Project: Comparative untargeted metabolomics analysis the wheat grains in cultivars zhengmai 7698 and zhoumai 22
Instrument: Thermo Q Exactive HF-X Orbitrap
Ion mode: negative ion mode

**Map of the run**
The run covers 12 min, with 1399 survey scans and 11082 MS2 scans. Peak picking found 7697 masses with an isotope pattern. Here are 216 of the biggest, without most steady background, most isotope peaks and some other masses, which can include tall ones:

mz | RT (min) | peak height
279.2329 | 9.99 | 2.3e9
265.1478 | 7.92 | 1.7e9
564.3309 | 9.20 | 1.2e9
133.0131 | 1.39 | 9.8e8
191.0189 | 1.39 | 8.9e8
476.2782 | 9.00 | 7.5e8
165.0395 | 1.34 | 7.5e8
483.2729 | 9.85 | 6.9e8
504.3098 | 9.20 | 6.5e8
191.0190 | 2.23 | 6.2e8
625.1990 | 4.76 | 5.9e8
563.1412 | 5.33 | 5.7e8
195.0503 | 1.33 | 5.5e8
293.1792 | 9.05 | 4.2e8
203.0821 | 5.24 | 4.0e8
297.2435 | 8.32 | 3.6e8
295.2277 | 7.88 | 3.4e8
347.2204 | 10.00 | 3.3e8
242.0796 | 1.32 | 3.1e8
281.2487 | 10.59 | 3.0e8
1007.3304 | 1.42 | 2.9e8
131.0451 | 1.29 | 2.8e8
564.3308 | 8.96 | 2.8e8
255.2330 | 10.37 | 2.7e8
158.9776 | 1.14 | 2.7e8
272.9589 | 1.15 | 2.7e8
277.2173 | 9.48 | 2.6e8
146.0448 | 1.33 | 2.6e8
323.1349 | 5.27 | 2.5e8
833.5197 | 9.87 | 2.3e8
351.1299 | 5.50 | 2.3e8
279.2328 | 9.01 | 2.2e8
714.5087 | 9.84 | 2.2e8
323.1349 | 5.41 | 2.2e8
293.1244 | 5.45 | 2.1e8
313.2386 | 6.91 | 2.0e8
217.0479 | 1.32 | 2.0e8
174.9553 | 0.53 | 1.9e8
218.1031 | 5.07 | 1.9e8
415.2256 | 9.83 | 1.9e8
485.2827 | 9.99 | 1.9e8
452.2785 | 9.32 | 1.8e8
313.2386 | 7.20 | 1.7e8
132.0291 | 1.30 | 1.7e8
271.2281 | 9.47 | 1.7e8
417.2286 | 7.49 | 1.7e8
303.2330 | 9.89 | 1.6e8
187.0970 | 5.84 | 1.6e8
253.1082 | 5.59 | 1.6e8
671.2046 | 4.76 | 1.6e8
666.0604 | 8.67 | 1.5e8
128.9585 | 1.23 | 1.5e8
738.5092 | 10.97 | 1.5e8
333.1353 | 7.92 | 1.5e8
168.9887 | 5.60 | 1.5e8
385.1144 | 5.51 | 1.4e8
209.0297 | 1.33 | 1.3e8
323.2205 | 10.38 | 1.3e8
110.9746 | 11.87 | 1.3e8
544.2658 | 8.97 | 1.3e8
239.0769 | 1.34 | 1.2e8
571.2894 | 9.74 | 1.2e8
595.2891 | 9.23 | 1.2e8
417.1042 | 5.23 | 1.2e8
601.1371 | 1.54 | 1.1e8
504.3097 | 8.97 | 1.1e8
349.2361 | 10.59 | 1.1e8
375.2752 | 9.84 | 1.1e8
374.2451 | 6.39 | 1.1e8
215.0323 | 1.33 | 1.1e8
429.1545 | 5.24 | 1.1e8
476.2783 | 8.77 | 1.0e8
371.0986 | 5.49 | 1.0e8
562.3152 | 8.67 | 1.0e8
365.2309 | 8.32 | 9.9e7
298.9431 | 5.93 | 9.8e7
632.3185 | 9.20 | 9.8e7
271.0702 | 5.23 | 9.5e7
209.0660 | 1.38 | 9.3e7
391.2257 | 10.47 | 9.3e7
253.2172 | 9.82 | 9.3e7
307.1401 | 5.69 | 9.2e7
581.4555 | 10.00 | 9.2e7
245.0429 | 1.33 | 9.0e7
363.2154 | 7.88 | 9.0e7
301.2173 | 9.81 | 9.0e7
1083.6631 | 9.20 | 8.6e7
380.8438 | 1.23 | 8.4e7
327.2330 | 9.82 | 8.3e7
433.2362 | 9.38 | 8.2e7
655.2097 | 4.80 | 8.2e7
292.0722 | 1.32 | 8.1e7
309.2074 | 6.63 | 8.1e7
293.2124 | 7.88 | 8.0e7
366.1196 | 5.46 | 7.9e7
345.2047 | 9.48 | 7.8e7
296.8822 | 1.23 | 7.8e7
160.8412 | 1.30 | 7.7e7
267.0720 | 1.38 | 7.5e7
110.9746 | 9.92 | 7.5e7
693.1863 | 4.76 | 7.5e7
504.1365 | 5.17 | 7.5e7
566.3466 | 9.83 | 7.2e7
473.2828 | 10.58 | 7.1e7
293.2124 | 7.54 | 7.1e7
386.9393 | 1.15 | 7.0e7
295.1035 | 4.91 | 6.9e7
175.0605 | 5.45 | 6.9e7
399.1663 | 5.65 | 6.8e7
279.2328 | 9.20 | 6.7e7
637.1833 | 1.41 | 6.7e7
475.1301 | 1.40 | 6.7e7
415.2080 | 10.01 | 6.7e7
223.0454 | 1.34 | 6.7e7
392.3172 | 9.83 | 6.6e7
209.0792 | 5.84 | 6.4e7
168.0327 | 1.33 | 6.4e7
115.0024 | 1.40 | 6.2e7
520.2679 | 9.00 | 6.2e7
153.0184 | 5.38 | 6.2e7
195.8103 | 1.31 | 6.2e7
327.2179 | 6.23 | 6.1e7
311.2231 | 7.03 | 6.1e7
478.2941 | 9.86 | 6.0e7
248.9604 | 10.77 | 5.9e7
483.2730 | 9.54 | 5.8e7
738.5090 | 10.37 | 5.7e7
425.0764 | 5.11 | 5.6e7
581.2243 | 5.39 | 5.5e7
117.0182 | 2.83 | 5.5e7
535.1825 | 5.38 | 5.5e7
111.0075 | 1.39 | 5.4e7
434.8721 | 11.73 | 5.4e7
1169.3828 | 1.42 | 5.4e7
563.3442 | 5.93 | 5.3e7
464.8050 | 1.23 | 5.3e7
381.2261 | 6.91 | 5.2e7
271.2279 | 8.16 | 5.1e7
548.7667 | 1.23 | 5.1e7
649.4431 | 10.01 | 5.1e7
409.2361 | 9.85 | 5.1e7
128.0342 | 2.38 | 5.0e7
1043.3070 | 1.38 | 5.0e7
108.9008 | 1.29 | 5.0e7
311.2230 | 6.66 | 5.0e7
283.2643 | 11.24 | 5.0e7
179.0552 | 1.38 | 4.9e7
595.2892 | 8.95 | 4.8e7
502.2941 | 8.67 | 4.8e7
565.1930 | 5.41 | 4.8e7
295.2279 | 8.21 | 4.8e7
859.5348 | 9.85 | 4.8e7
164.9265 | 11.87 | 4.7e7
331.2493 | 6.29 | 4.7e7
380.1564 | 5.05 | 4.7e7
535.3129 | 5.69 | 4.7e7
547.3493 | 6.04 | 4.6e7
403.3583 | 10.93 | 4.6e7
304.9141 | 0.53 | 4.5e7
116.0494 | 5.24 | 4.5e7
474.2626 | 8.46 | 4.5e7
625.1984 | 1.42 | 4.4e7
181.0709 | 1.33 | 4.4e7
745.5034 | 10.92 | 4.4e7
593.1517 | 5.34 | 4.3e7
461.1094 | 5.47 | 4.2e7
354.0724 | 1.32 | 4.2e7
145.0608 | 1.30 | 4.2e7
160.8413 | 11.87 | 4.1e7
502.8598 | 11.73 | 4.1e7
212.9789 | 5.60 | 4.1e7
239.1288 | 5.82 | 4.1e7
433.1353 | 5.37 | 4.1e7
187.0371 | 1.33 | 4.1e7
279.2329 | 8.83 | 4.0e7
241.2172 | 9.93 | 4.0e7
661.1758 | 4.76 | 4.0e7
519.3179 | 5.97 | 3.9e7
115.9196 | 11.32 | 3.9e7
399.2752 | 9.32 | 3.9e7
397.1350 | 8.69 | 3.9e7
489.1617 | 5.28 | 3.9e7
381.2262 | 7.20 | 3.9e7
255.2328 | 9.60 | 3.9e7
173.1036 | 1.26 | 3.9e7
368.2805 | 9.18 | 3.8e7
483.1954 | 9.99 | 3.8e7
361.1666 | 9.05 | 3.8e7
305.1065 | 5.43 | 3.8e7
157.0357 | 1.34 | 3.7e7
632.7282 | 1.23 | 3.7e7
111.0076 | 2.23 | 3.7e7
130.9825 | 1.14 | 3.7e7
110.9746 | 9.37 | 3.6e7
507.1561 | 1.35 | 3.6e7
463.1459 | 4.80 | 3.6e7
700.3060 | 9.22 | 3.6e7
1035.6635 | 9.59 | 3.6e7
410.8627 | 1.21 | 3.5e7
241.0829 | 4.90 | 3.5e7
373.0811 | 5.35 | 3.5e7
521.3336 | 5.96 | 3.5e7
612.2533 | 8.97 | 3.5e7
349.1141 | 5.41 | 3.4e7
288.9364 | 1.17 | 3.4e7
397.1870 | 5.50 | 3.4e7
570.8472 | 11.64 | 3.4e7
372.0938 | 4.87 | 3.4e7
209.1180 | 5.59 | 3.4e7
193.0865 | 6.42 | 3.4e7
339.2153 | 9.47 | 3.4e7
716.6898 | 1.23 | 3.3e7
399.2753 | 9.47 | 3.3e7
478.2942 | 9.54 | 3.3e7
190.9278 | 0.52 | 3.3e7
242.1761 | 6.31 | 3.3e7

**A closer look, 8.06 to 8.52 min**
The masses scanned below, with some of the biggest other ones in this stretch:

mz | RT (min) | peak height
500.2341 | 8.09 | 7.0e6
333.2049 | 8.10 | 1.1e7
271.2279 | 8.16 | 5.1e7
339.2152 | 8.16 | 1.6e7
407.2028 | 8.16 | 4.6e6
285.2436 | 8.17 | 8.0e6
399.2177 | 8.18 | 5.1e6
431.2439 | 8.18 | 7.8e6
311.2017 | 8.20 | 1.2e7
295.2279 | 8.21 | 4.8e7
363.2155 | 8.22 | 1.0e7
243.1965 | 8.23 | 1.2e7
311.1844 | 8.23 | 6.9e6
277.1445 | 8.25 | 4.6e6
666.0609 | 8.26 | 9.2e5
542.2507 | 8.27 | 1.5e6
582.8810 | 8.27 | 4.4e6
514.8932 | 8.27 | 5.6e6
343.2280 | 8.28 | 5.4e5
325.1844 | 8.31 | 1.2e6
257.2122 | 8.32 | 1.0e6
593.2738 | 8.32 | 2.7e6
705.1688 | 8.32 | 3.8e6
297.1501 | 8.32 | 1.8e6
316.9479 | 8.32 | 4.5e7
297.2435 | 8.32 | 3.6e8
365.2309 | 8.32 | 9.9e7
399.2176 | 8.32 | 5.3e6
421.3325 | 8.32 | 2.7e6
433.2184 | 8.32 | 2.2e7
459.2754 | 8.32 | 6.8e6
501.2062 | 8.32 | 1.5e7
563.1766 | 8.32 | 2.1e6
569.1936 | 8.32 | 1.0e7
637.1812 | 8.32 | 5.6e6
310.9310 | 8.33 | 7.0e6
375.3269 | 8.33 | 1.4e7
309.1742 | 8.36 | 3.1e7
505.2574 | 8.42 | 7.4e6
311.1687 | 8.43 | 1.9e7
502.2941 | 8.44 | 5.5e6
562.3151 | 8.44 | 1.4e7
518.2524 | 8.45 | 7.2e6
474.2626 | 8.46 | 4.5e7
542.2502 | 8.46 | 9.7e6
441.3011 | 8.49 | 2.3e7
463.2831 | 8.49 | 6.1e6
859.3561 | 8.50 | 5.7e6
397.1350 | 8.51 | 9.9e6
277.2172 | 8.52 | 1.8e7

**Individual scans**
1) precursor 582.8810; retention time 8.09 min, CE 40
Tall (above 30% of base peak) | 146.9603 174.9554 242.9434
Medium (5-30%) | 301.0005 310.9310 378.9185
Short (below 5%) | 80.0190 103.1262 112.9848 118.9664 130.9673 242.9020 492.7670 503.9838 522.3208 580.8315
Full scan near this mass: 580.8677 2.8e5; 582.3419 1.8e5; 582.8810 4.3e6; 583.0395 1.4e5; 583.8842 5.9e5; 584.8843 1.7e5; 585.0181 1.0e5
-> Reads as inorganic or metal-containing ion.

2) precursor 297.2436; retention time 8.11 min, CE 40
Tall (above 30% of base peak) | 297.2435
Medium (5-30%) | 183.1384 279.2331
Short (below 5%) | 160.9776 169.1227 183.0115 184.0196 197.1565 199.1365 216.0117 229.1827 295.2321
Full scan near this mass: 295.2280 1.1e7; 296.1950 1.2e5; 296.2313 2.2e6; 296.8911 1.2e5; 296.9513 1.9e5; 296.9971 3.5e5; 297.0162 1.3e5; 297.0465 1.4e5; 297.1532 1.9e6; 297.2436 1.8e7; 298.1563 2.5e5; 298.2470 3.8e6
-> Composition C18H33O3-; not identified further.

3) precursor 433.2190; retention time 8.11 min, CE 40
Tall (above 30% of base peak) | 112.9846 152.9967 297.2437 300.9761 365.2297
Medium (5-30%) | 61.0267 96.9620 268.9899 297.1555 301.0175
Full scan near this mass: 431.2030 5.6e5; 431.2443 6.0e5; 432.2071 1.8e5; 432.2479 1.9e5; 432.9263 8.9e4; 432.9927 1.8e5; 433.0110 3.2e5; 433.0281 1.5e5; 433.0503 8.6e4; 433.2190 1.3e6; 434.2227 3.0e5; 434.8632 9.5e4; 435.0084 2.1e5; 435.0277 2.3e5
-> Ion formula probably C22H32F3O5-. Another ion of the same compound would help confirm this.

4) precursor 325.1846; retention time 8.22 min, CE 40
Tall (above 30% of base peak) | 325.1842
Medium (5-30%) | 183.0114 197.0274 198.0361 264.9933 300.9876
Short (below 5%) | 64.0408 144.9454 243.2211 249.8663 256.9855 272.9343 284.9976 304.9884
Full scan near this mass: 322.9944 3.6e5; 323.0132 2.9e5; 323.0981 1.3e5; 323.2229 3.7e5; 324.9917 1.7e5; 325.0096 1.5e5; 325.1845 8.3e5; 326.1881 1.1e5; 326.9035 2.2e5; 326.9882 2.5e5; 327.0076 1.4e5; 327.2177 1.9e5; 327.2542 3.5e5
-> C18H29O3S-; most likely C18H30O3S as [M-H]-. No structure assigned.

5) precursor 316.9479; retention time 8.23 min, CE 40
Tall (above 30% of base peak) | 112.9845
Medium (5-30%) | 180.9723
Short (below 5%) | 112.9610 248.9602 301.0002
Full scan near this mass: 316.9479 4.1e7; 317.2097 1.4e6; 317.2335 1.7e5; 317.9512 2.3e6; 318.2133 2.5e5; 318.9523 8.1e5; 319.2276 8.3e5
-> Probably not a sample metabolite as such: salt cluster ion, C5HO6F6Na2-.

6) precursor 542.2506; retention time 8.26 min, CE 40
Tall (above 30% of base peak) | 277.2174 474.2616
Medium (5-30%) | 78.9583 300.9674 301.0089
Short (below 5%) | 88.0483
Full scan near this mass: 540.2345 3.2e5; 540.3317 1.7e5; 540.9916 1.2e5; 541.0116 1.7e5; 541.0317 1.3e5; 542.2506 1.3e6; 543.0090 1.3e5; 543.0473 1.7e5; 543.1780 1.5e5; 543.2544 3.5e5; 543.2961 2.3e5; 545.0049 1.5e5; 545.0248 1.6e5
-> Ion formula probably C24H42NNaO9P-. Another ion of the same compound would help confirm this.

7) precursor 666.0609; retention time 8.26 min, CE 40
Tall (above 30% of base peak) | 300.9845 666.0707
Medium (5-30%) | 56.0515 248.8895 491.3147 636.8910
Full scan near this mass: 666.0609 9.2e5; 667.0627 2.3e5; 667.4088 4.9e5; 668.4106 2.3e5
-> Reads as inorganic or metal-containing ion.

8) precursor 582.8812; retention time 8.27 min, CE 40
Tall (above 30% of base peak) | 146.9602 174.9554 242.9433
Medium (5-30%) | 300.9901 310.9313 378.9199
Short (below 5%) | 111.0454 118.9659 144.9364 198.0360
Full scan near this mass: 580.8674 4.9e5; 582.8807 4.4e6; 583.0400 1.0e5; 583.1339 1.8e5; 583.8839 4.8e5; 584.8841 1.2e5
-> Reads as inorganic or metal-containing ion.

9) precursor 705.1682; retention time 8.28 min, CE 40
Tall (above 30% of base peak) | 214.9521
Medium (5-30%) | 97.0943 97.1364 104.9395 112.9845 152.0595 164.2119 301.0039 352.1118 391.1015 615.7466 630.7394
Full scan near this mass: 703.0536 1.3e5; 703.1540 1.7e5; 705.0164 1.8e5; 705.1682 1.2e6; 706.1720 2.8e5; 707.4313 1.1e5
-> Formula C28H33F3N4O12S ([M-H]-), rings plus double bonds: 13. No structure assigned.
Annotated peaks: 112.9845 = C2F3O2-

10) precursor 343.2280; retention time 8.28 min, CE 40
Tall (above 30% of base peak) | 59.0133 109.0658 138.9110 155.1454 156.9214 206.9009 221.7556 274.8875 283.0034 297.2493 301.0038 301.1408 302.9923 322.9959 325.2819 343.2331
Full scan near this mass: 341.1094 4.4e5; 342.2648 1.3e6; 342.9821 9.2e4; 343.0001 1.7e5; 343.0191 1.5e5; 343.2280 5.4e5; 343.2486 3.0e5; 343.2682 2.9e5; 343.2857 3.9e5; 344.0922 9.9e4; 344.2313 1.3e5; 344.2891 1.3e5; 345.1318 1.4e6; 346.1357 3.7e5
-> Composition C22H31O3-; not identified further. The spectrum may be mixed.

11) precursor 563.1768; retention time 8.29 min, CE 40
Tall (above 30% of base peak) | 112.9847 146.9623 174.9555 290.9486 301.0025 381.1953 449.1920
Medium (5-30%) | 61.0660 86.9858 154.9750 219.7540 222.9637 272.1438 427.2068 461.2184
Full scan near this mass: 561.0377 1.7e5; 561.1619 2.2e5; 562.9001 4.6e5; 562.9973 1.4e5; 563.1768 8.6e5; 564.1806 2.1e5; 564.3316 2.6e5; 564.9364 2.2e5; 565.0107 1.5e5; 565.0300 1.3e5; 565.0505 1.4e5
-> Tentative formulas, best first: C22H36N4O7PS2- 0.26.

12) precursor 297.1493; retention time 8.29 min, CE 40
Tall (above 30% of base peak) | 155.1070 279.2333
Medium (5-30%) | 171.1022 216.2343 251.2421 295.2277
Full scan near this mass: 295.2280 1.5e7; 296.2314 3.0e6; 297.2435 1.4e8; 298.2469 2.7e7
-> Unknown. The spectrum may be mixed.

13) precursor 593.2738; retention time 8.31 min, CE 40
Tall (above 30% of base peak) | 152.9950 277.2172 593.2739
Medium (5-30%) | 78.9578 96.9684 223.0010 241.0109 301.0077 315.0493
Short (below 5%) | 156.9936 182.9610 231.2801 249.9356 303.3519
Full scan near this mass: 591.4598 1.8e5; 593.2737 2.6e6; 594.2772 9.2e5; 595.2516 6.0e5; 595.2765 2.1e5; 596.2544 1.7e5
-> [M-H]- of LPI 18:3, C27H47O12P (rule-based lipid annotation). The chain is known only by its carbons and double bonds.
Annotated peaks: 78.9578 = O3P-; 96.9684 = H2O4P-; 152.9950 = C3H6O5P-; 241.0109 = C6H10O8P-; 315.0493 = C16H11O7-; 593.2739 = C27H46O12P- (precursor)

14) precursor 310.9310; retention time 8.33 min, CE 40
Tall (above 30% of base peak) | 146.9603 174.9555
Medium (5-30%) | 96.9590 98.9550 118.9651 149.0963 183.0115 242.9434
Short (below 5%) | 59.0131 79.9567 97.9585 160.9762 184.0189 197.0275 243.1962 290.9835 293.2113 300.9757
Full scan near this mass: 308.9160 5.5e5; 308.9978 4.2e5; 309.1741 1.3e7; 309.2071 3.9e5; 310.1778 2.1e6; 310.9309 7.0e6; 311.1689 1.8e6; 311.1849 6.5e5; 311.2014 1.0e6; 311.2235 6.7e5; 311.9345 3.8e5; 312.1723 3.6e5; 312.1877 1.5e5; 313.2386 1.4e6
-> Reads as inorganic or metal-containing ion.

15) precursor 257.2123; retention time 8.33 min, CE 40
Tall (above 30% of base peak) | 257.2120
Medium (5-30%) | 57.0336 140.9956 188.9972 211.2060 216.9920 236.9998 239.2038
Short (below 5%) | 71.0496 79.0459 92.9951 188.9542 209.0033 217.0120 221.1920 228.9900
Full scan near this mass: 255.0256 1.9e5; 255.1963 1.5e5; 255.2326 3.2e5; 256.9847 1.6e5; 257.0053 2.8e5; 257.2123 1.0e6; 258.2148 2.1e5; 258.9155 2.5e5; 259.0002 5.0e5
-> Composition C15H29O3-; not identified further.

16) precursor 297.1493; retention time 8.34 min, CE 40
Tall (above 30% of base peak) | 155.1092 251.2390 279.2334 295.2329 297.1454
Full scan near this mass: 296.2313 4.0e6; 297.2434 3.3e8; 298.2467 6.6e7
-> Ion formula probably C14H26NaO3S-. Another ion of the same compound would help confirm this. The spectrum may be mixed.

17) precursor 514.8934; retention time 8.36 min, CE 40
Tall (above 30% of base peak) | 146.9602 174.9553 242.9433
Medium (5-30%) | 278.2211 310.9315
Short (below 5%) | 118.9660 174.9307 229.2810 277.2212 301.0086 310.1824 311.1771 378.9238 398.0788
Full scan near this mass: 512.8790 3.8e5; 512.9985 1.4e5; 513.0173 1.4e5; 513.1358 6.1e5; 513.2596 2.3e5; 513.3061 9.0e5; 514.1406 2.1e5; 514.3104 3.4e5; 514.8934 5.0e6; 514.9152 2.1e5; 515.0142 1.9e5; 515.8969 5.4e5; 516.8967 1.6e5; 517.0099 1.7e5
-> Reads as inorganic or metal-containing ion.

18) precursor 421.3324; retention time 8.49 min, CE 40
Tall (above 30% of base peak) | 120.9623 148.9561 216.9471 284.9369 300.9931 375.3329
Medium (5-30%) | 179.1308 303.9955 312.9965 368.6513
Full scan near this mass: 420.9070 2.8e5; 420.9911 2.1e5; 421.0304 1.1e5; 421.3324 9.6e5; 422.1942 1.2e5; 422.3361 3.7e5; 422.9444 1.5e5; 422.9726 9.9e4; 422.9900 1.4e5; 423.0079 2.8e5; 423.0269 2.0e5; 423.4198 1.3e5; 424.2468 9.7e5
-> Composition C26H45O4-; not identified further. Another ion of the same compound would help confirm this. Much of the strong signal is not assigned to this ion.

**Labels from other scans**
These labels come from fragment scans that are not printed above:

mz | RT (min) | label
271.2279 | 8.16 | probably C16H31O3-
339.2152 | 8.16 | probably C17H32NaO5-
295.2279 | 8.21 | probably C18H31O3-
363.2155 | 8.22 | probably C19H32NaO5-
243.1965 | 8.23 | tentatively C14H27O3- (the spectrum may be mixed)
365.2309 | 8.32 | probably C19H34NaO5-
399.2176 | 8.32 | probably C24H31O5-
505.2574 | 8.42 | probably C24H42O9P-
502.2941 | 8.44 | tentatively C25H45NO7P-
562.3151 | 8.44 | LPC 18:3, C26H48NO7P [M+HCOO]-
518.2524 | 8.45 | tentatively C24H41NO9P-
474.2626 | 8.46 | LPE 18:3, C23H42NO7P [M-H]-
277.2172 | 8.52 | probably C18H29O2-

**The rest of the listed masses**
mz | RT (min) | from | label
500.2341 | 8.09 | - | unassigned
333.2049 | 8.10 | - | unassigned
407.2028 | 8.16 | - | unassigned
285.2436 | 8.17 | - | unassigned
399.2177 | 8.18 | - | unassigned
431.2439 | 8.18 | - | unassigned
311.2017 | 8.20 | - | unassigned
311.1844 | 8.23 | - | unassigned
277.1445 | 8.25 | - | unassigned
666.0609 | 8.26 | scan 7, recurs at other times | probably an inorganic or metal-containing ion (perhaps background, or a peak's tail)
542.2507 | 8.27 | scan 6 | tentatively C24H42NNaO9P-
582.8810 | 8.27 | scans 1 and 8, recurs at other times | probably an inorganic or metal-containing ion (perhaps background, or a peak's tail)
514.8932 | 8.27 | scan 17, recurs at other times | probably an inorganic or metal-containing ion (perhaps background, or a peak's tail)
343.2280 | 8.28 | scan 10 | probably C22H31O3- (the spectrum may be mixed)
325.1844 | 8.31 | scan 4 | probably C18H30O3S [M-H]-
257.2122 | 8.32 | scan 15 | probably C15H29O3-
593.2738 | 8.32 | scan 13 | LPI 18:3, C27H47O12P [M-H]-
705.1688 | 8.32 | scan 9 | probably C28H33F3N4O12S [M-H]-
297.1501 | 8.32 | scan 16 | tentatively C14H26NaO3S- (the spectrum may be mixed)
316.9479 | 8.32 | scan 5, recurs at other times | probably a salt cluster ion (perhaps background, or a peak's tail)
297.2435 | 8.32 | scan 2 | probably C18H33O3-
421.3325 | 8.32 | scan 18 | probably C26H45O4- (the spectrum may be mixed)
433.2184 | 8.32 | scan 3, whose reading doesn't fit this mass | unassigned
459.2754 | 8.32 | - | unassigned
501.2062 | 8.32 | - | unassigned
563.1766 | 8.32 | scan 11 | unassigned
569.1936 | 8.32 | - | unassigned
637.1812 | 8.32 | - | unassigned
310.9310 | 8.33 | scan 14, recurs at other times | probably an inorganic or metal-containing ion (perhaps background, or a peak's tail)
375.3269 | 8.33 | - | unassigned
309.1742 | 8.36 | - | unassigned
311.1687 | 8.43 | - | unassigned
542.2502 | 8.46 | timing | probably [M-H+HCOONa]- of the molecule that gives 474.2626 (LPE 18:3)
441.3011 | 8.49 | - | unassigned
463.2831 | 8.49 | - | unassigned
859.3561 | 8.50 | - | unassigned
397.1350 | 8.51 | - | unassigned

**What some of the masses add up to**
- At 8.46 min, 2 masses probably come from one molecule, LPE 18:3 (C23H42NO7P): 474.2626 [M-H]- and 542.2502 [M-H+HCOONa]-.